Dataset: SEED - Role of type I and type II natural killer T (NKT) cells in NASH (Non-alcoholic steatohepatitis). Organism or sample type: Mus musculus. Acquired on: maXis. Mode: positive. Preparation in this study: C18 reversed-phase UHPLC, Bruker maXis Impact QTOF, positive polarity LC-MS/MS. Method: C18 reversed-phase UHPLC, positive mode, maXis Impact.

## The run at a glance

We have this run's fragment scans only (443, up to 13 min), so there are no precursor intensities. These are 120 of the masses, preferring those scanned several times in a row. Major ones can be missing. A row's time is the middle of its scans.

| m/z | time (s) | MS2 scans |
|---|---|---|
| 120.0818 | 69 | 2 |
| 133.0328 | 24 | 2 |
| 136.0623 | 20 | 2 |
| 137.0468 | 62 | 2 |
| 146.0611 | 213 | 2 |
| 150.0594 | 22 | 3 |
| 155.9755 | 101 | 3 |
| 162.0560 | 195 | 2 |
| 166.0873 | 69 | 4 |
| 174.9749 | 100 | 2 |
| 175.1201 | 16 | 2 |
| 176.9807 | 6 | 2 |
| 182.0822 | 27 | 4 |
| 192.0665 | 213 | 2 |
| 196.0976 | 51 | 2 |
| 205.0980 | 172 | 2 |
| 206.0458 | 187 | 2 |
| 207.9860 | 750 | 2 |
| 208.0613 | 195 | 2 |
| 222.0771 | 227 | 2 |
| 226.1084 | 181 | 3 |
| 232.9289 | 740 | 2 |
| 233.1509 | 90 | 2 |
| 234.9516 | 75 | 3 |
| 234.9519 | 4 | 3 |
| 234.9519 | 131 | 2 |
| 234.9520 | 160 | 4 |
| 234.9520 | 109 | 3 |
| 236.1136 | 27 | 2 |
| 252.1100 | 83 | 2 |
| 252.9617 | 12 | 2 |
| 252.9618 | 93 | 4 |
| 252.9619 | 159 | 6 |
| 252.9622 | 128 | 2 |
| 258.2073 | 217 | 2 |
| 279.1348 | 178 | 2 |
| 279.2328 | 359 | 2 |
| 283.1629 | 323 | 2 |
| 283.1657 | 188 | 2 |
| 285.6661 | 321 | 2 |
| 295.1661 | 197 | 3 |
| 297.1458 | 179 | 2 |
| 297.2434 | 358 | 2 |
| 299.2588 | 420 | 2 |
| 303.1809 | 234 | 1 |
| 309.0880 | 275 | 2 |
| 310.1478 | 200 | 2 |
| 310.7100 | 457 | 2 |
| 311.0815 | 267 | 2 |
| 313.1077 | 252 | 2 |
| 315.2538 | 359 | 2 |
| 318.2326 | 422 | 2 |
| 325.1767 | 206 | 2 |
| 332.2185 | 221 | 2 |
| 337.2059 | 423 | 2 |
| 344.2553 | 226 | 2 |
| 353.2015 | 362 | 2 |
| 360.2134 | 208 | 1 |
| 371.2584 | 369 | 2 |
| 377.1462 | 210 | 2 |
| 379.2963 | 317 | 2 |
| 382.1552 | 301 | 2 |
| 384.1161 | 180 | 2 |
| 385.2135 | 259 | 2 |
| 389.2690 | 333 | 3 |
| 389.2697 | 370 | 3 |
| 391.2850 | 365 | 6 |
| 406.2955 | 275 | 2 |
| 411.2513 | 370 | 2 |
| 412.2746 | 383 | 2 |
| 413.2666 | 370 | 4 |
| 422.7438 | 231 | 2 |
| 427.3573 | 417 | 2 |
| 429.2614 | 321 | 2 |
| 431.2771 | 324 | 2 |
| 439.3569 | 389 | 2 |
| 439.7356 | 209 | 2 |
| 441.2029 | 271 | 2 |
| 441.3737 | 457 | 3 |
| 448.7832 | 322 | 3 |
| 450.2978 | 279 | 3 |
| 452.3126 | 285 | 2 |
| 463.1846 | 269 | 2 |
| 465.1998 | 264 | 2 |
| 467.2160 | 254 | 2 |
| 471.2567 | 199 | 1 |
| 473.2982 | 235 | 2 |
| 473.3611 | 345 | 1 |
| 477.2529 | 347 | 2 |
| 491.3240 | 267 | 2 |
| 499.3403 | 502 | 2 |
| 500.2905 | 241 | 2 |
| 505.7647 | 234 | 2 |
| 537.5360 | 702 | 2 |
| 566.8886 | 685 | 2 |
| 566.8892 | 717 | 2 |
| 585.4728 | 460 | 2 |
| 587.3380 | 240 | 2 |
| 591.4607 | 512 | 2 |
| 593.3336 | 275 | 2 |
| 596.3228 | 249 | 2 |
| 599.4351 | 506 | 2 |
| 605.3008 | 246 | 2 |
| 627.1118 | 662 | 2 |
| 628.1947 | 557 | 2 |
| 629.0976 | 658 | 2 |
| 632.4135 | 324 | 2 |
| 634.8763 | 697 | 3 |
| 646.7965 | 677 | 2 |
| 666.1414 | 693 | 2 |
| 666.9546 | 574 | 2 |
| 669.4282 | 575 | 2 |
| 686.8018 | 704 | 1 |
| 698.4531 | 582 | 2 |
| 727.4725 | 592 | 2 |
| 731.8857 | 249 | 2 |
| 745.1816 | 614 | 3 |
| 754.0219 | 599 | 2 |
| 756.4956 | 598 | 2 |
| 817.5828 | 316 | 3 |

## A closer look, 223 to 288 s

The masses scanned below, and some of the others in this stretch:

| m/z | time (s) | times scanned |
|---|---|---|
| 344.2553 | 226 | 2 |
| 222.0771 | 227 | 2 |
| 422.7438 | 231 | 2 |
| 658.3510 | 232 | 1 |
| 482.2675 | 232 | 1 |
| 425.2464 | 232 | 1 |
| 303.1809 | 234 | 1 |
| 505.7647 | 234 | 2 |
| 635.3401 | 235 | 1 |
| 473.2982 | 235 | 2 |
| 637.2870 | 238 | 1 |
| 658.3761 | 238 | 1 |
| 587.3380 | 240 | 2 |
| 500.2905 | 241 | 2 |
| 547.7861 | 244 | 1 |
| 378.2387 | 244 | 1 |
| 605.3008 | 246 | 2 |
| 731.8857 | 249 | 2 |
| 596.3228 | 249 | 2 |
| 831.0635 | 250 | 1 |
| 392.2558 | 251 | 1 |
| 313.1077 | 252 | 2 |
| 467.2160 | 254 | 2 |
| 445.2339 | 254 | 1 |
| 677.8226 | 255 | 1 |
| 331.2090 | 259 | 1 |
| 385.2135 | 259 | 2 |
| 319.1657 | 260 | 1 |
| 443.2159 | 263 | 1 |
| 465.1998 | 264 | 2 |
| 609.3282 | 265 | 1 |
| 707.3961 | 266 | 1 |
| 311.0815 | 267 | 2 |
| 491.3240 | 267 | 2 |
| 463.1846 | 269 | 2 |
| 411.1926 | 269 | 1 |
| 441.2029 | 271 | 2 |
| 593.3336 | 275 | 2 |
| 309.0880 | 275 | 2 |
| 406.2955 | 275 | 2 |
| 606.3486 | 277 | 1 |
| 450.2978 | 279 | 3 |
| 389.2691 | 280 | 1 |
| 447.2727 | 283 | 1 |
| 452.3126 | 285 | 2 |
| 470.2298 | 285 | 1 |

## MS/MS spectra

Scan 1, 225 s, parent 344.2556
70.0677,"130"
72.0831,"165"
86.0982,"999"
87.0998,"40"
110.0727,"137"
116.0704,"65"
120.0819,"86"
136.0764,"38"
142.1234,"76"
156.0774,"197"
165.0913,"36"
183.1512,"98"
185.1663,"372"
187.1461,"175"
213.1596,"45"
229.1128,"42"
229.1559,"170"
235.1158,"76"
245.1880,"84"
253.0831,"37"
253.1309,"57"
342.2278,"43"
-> C17H34N3O4+; most likely C17H33N3O4 as [M+H]+. No structure assigned. Much of the strong signal is not assigned to this ion.

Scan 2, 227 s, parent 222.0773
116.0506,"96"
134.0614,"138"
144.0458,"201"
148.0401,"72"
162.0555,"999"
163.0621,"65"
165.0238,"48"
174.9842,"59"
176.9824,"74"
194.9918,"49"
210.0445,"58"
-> C11H12NO4+; most likely C11H11NO4 as [M+H]+. No structure assigned. Class: Indoles and derivatives.
Peak formulas, by exact mass: 116.0506 C8H6N+; 134.0614 C8H8NO+ loss of C3H4O3; 144.0458 C9H6NO+ loss of C2H6O3; 148.0401 C8H6NO2+ loss of C3H6O2; 162.0555 C9H8NO2+ loss of C2H4O2
Possible structures for C11H11NO4 [M+H]+ (probability): Methyl 5-hydroxyoxindole-3-acetate, COC(=O)CC1C(=O)Nc2ccc(O)cc21 (0.11); 3,5-dihydroxy-3-(2-oxopropyl)-1H-indol-2-one, CC(=O)CC1(O)C(=O)Nc2ccc(O)cc21 (0.05); something else (0.84)

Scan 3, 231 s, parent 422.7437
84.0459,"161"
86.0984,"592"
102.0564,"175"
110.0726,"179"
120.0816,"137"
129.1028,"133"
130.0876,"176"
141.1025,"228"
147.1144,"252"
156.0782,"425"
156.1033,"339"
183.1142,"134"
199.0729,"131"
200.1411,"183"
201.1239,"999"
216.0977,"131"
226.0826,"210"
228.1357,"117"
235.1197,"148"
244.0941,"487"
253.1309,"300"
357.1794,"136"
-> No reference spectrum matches. Formula: undetermined. Low-mass fragments fit 156.1033 C8H14NO2+, 130.0876 C6H12NO2+, 120.0816 C8H10N+, 102.0564 C4H8NO2+, 84.0459 C4H6NO+.

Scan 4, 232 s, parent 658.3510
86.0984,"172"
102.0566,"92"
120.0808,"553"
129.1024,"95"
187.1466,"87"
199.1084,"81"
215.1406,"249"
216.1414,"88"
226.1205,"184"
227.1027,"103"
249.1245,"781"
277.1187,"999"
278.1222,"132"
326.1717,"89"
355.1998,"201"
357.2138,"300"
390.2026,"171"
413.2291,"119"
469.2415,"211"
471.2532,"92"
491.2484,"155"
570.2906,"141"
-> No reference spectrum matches. Formula: undetermined. Low-mass fragments fit 102.0566 C4H8NO2+.

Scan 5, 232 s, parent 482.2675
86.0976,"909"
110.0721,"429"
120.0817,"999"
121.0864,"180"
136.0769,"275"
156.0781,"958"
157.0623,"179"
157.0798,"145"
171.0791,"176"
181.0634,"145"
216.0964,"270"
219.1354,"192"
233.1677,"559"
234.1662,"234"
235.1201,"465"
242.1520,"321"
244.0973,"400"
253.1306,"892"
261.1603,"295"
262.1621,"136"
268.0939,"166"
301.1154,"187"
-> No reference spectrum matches. Formula: undetermined. Low-mass fragments fit 120.0817 C8H10N+, 86.0976 C5H12N+.

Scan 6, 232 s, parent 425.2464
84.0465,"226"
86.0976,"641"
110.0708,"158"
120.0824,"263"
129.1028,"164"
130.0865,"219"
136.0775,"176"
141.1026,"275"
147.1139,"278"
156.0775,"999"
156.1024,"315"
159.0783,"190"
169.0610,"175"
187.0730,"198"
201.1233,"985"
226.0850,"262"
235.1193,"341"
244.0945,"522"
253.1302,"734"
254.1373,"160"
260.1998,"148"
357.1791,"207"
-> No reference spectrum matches. Formula: undetermined. Low-mass fragments fit 156.0775 C6H10N3O2+, 136.0775 C8H10NO+, 120.0824 C8H10N+, 86.0976 C5H12N+.

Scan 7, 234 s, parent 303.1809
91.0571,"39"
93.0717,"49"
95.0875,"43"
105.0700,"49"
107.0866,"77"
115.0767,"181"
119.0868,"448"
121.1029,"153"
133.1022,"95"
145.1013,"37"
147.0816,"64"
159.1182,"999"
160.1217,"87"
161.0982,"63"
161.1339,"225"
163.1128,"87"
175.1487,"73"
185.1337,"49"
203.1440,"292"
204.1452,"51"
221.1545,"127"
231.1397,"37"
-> Tentative composition C15H27O6+.
Peak formulas, by exact mass: 105.0700 C8H9+; 107.0866 C8H11+; 115.0767 C6H11O2+; 119.0868 C9H11+; 121.1029 C9H13+; 133.1022 C10H13+; 147.0816 C10H11O+; 159.1182 C12H15+; 161.0982 C11H13O+; 161.1339 C12H17+; 163.1128 C11H15O+; 175.1487 C13H19+; 185.1337 C14H17+; 203.1440 C14H19O+; 221.1545 C14H21O2+

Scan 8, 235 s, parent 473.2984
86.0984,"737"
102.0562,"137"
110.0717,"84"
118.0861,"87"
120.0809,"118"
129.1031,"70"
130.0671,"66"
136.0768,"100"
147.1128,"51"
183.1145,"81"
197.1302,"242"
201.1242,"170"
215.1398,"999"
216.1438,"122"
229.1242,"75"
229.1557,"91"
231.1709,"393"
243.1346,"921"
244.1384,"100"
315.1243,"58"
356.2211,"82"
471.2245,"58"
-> C22H41N4O7+; most likely C22H40N4O7 as [M+H]+. No structure assigned.
Peak formulas, by exact mass: 102.0562 C4H8NO2+; 110.0717 C5H8N3+; 120.0809 C8H10N+; 129.1031 C6H13N2O+; 136.0768 C8H10NO+; 147.1128 C6H15N2O2+; 183.1145 C9H15N2O2+; 197.1302 C10H17N2O2+; 201.1242 C9H17N2O3+; 215.1398 C10H19N2O3+; 229.1242 C15H17O2+; 229.1557 C11H21N2O3+; 231.1709 C11H23N2O3+; 243.1346 C11H19N2O4+; 356.2211 C17H30N3O5+

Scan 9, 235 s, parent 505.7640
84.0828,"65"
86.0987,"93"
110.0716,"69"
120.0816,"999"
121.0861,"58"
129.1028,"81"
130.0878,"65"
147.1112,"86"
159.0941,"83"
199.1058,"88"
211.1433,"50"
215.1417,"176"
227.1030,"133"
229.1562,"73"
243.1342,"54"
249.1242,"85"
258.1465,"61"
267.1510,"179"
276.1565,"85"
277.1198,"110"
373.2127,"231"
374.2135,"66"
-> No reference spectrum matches. Formula: undetermined. Low-mass fragments fit 130.0878 C6H12NO2+, 120.0816 C8H10N+, 110.0716 C5H8N3+.

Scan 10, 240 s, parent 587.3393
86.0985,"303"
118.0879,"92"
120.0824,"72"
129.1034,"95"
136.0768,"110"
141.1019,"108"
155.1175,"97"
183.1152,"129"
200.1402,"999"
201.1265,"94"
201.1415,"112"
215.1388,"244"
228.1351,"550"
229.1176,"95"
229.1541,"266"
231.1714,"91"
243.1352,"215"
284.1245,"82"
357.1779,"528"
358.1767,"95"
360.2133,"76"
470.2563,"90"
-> C26H47N6O9+; most likely C26H46N6O9 as [M+H]+. No structure assigned. Class: Carboxylic acids and derivatives.
Peak formulas, by exact mass: 118.0879 C5H12NO2+; 120.0824 C8H10N+; 129.1034 C6H13N2O+; 136.0768 C8H10NO+; 183.1152 C9H15N2O2+; 200.1402 C9H18N3O2+; 228.1351 C10H18N3O3+; 231.1714 C11H23N2O3+; 243.1352 C11H19N2O4+; 357.1779 C15H25N4O6+

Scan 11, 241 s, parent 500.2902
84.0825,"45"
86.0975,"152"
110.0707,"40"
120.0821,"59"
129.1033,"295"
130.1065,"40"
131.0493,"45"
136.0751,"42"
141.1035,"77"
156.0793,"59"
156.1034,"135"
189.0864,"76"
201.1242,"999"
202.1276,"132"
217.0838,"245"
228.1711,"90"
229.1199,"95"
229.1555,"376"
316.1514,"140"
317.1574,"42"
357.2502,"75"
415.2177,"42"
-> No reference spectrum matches. Formula: undetermined. Low-mass fragments fit 156.1034 C8H14NO2+, 120.0821 C8H10N+, 86.0975 C5H12N+.

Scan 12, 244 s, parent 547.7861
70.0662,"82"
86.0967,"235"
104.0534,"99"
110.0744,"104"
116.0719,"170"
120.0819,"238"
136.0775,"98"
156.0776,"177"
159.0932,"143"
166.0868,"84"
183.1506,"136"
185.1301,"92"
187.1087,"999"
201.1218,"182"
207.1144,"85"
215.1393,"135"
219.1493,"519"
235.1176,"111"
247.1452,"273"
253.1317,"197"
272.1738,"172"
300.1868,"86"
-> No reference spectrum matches. Formula: undetermined. Low-mass fragments fit 136.0775 C8H10NO+, 120.0819 C8H10N+, 116.0719 C5H10NO2+, 86.0967 C5H12N+, 70.0662 C4H8N+.

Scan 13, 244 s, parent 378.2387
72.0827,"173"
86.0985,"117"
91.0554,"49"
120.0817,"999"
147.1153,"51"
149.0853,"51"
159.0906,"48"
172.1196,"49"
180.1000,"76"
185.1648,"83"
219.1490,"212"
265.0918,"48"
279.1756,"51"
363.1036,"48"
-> C20H32N3O4+; most likely C20H31N3O4 as [M+H]+. No structure assigned.
Peak formulas, by exact mass: 91.0554 C7H7+; 120.0817 C8H10N+; 180.1000 C5H14N3O4+
Possible structures for C20H31N3O4 [M+H]+ (probability): Phe-Val-Ile, CCC(C)C(NC(=O)C(NC(=O)C(N)Cc1ccccc1)C(C)C)C(=O)O (0.05); Phe-Leu-Val, CC(C)CC(NC(=O)C(N)Cc1ccccc1)C(=O)NC(C(=O)O)C(C)C (0.05); Phe-Ile-Val, CCC(C)C(NC(=O)C(N)Cc1ccccc1)C(=O)NC(C(=O)O)C(C)C (0.04); something else (0.86)

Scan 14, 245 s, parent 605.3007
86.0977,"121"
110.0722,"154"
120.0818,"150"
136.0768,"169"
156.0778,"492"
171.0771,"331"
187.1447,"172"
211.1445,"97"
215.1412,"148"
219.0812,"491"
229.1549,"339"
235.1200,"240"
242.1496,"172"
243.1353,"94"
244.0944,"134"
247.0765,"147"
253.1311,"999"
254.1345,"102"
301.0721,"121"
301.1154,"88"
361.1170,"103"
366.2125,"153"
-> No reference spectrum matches. Formula: undetermined. Low-mass fragments fit 171.0771 C7H11N2O3+, 120.0818 C8H10N+, 86.0977 C5H12N+.

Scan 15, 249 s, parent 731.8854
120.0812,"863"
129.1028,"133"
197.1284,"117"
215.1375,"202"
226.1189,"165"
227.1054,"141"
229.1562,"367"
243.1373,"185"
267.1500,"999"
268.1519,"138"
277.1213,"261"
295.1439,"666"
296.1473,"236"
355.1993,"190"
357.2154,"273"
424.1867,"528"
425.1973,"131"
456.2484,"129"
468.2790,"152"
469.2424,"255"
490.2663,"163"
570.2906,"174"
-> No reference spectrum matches. Formula: undetermined. Low-mass fragments fit 120.0812 C8H10N+.

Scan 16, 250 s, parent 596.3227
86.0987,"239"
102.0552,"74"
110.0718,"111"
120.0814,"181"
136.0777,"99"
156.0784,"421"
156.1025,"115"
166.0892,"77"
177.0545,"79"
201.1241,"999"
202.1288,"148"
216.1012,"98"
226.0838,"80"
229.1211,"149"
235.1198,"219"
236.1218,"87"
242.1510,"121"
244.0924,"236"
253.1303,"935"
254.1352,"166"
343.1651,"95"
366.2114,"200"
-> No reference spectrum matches. Formula: undetermined. Low-mass fragments fit 120.0814 C8H10N+, 102.0552 C4H8NO2+.

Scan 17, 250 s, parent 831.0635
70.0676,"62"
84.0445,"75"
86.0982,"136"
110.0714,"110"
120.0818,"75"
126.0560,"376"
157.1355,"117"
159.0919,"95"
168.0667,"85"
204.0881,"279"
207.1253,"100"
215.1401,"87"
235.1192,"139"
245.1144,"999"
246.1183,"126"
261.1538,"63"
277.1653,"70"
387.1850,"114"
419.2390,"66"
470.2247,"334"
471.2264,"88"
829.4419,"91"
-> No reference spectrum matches. Formula: undetermined. Low-mass fragments fit 157.1355 C8H17N2O+, 120.0818 C8H10N+, 110.0714 C5H8N3+, 84.0445 C4H6NO+.

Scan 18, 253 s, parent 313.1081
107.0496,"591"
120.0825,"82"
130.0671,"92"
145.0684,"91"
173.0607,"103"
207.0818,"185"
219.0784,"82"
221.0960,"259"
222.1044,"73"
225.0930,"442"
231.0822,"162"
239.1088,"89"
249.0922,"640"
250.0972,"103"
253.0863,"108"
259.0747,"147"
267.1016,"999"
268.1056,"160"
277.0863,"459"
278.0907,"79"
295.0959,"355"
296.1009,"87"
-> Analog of 3-phenyllactic acid (O=C(O)C(O)Cc1ccccc1); mass difference +146.0368, +C9H6O2. Likely C18H16O5, observed as [M+H]+. The formula is firmer than the structure.
Peak formulas, by exact mass: 107.0496 C7H7O+; 225.0930 C15H13O2+ loss of C3H4O3; 239.1088 C16H15O2+ loss of C2H2O3; 249.0922 C17H13O2+ loss of CH2O2 + H2O; 253.0863 C16H13O3+ loss of C2H4O2; 267.1016 C17H15O3+ loss of CH2O2; 277.0863 C18H13O3+ loss of 2 H2O

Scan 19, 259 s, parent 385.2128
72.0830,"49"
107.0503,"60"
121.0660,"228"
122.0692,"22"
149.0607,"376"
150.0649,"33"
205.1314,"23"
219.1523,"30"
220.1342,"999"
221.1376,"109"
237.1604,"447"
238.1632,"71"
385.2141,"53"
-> Ion formula C22H29N2O4+; adduct and structure open.
Peak formulas, by exact mass: 107.0503 C7H7O+; 121.0660 C8H9O+; 149.0607 C9H9O2+; 220.1342 C13H18NO2+; 237.1604 C13H21N2O2+

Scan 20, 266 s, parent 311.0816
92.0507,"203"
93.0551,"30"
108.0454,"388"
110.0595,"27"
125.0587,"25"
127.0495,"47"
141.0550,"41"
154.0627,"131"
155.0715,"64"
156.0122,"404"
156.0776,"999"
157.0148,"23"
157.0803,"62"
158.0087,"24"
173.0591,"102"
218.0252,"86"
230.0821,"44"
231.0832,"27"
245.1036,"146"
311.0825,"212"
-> [M+H]+ of Sulfadimethoxine (C12H14N4O4S); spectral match. COc1cc(NS(=O)(=O)c2ccc(N)cc2)nc(OC)n1 Alternative with the same formula: Sulfadoxine (COc1ncnc(NS(=O)(=O)c2ccc(N)cc2)c1OC). Class: Benzenoids > Benzene and substituted derivatives.
Peak formulas, by exact mass: 92.0507 C6H6N+; 108.0454 C6H6NO+; 141.0550 C7H9O3+; 154.0627 C6H8N3O2+; 155.0715 C8H11O3+; 156.0122 C6H6NO2S+; 156.0776 C6H10N3O2+; 173.0591 C9H7N3O+•; 218.0252 C6H8N3O4S+ loss of C6H7N; 245.1036 C12H13N4O2+ loss of H2O2S; 311.0825 C12H15N4O4S+ (precursor)

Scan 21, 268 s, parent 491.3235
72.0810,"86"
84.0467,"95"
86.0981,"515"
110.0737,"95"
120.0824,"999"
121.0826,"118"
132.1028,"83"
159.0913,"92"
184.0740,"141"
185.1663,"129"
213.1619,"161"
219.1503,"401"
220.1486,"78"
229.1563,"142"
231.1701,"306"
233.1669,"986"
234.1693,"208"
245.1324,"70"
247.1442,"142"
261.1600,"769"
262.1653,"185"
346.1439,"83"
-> C26H43N4O5+; most likely C26H42N4O5 as [M+H]+. No structure assigned. Class: Polypeptides.
Peak formulas, by exact mass: 72.0810 C4H10N+; 86.0981 C5H12N+; 120.0824 C8H10N+; 132.1028 C6H14NO2+; 185.1663 C10H21N2O+; 213.1619 C11H21N2O2+; 219.1503 C13H19N2O+; 229.1563 C11H21N2O3+; 233.1669 C14H21N2O+; 247.1442 C14H19N2O2+; 261.1600 C15H21N2O2+

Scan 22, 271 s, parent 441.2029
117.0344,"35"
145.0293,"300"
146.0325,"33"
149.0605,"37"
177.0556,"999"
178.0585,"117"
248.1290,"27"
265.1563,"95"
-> Neutral formula C24H28N2O6 ([M+H]+); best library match Diferuloyl putrescine, SMILES COc1cc(C=CC(=O)NCCCCNC(=O)C=Cc2ccc(O)c(OC)c2)ccc1O. Compound class: Phenols.
Peak formulas, by exact mass: 117.0344 C8H5O+; 145.0293 C9H5O2+; 149.0605 C9H9O2+ (*C=Cc1ccc(O)c(OC)c1); 177.0556 C10H9O3+ feruloyl acylium; 248.1290 C14H18NO3+ (*CCCCNC(=O)C=Cc1ccc(O)c(OC)c1); 265.1563 C14H21N2O3+ (*NCCCCNC(=O)C=Cc1ccc(O)c(OC)c1)

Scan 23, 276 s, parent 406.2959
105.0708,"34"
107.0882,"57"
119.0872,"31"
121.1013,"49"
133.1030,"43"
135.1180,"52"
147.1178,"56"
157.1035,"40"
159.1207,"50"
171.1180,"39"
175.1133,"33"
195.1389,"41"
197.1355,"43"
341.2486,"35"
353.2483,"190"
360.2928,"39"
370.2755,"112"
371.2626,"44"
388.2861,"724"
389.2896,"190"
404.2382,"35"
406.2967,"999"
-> Ion formula C24H40NO4+; adduct and structure open. Class: Steroids and steroid derivatives.
Peak formulas, by exact mass: 105.0708 C8H9+; 119.0872 C9H11+; 121.1013 C9H13+; 133.1030 C10H13+; 135.1180 C10H15+; 147.1178 C11H15+; 171.1180 C13H15+; 175.1133 C12H15O+; 195.1389 C12H19O2+; 341.2486 C23H33O2+; 353.2483 C24H33O2+ loss of 2 H2O + NH3; 360.2928 C23H38NO2+ loss of CH2O2; 370.2755 C24H36NO2+ loss of 2 H2O; 371.2626 C24H35O3+ loss of H2O + NH3; 388.2861 C24H38NO3+ loss of H2O; 406.2967 C24H40NO4+ (precursor)

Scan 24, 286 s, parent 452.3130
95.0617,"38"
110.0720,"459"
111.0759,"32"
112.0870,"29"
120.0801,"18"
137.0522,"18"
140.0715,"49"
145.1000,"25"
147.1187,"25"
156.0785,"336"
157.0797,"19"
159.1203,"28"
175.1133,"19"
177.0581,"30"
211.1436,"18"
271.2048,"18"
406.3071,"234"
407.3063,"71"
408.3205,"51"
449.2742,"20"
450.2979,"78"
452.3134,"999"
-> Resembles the [M+H]+ spectrum of FA 18:2 amide of histidine (m/z 418.3064); the precursor differs by +H2O2. Ion C24H42N3O5+, neutral C24H41N3O5. The link is tentative.
Peak formulas, by exact mass: 95.0617 C5H7N2+; 110.0720 C5H8N3+; 112.0870 C5H10N3+; 156.0785 C6H10N3O2+; 406.3071 C23H40N3O3+ loss of CH2O2; 452.3134 C24H42N3O5+ (precursor)

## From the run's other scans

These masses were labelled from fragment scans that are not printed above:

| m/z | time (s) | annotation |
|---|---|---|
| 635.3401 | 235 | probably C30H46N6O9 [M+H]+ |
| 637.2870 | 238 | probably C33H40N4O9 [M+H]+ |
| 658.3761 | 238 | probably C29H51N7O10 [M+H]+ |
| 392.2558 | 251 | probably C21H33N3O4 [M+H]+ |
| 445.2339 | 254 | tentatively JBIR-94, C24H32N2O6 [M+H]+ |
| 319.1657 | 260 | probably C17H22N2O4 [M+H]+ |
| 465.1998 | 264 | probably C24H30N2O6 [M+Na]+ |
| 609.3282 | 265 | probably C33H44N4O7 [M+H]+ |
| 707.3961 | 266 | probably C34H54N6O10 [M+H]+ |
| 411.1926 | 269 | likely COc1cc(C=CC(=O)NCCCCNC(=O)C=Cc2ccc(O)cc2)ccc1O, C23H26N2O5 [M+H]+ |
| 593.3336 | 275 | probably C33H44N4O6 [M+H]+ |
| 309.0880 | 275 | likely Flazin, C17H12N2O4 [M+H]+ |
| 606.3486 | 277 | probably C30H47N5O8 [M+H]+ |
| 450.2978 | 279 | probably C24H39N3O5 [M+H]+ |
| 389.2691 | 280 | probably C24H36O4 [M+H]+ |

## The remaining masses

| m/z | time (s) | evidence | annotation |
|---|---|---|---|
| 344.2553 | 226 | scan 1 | probably C17H33N3O4 [M+H]+ (the spectrum may be mixed) |
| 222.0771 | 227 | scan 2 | probably C11H11NO4 [M+H]+ |
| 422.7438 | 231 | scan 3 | not assigned |
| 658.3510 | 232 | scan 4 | not assigned |
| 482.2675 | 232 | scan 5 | not assigned |
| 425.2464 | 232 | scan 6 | not assigned |
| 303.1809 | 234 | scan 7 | tentatively C15H27O6+ |
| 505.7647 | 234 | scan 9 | not assigned |
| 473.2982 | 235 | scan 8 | probably C22H40N4O7 [M+H]+ |
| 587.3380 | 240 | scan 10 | probably C26H46N6O9 [M+H]+ |
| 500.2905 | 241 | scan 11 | not assigned |
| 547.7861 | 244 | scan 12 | not assigned |
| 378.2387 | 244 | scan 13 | probably C20H31N3O4 [M+H]+ |
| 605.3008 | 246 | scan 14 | not assigned |
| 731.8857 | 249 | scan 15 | not assigned |
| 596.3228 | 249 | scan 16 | not assigned |
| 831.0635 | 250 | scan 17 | not assigned |
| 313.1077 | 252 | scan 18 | probably C18H16O5 [M+H]+ |
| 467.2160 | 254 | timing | probably [M+Na]+ of the molecule that gives 445.2339 (tentatively JBIR-94) |
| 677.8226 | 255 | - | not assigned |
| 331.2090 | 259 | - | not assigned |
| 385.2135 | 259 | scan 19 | C22H29N2O4+ |
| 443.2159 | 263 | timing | probably [M+H]+ of the molecule that gives 465.1998 (C24H30N2O6) |
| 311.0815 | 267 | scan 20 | putatively Sulfadimethoxine or an isomer, C12H14N4O4S [M+H]+, often an added standard |
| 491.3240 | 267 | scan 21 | probably C26H42N4O5 [M+H]+ |
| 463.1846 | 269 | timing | probably [M+Na]+ of the molecule that gives 441.2029 (putatively Diferuloyl putrescine) |
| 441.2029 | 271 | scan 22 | putatively Diferuloyl putrescine, C24H28N2O6 [M+H]+ |
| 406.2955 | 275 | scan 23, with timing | probably [M+NH4]+ of the molecule that gives 389.2691 (C24H36O4) |
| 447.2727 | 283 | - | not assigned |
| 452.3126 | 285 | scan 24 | probably C24H41N3O5 [M+H]+ |
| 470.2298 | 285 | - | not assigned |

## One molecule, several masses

- At 254 s, 2 masses probably come from one molecule, tentatively JBIR-94 (C24H32N2O6): 445.2339 [M+H]+ and 467.2160 [M+Na]+.
- At 264 s, 2 masses probably come from one molecule, C24H30N2O6: 465.1998 [M+Na]+ and 443.2159 [M+H]+.
- At 271 s, 2 masses probably come from one molecule, putatively Diferuloyl putrescine (C24H28N2O6): 441.2029 [M+H]+ and 463.1846 [M+Na]+.
- At 280 s, 2 masses probably come from one molecule, C24H36O4: 389.2691 [M+H]+ and 406.2955 [M+NH4]+.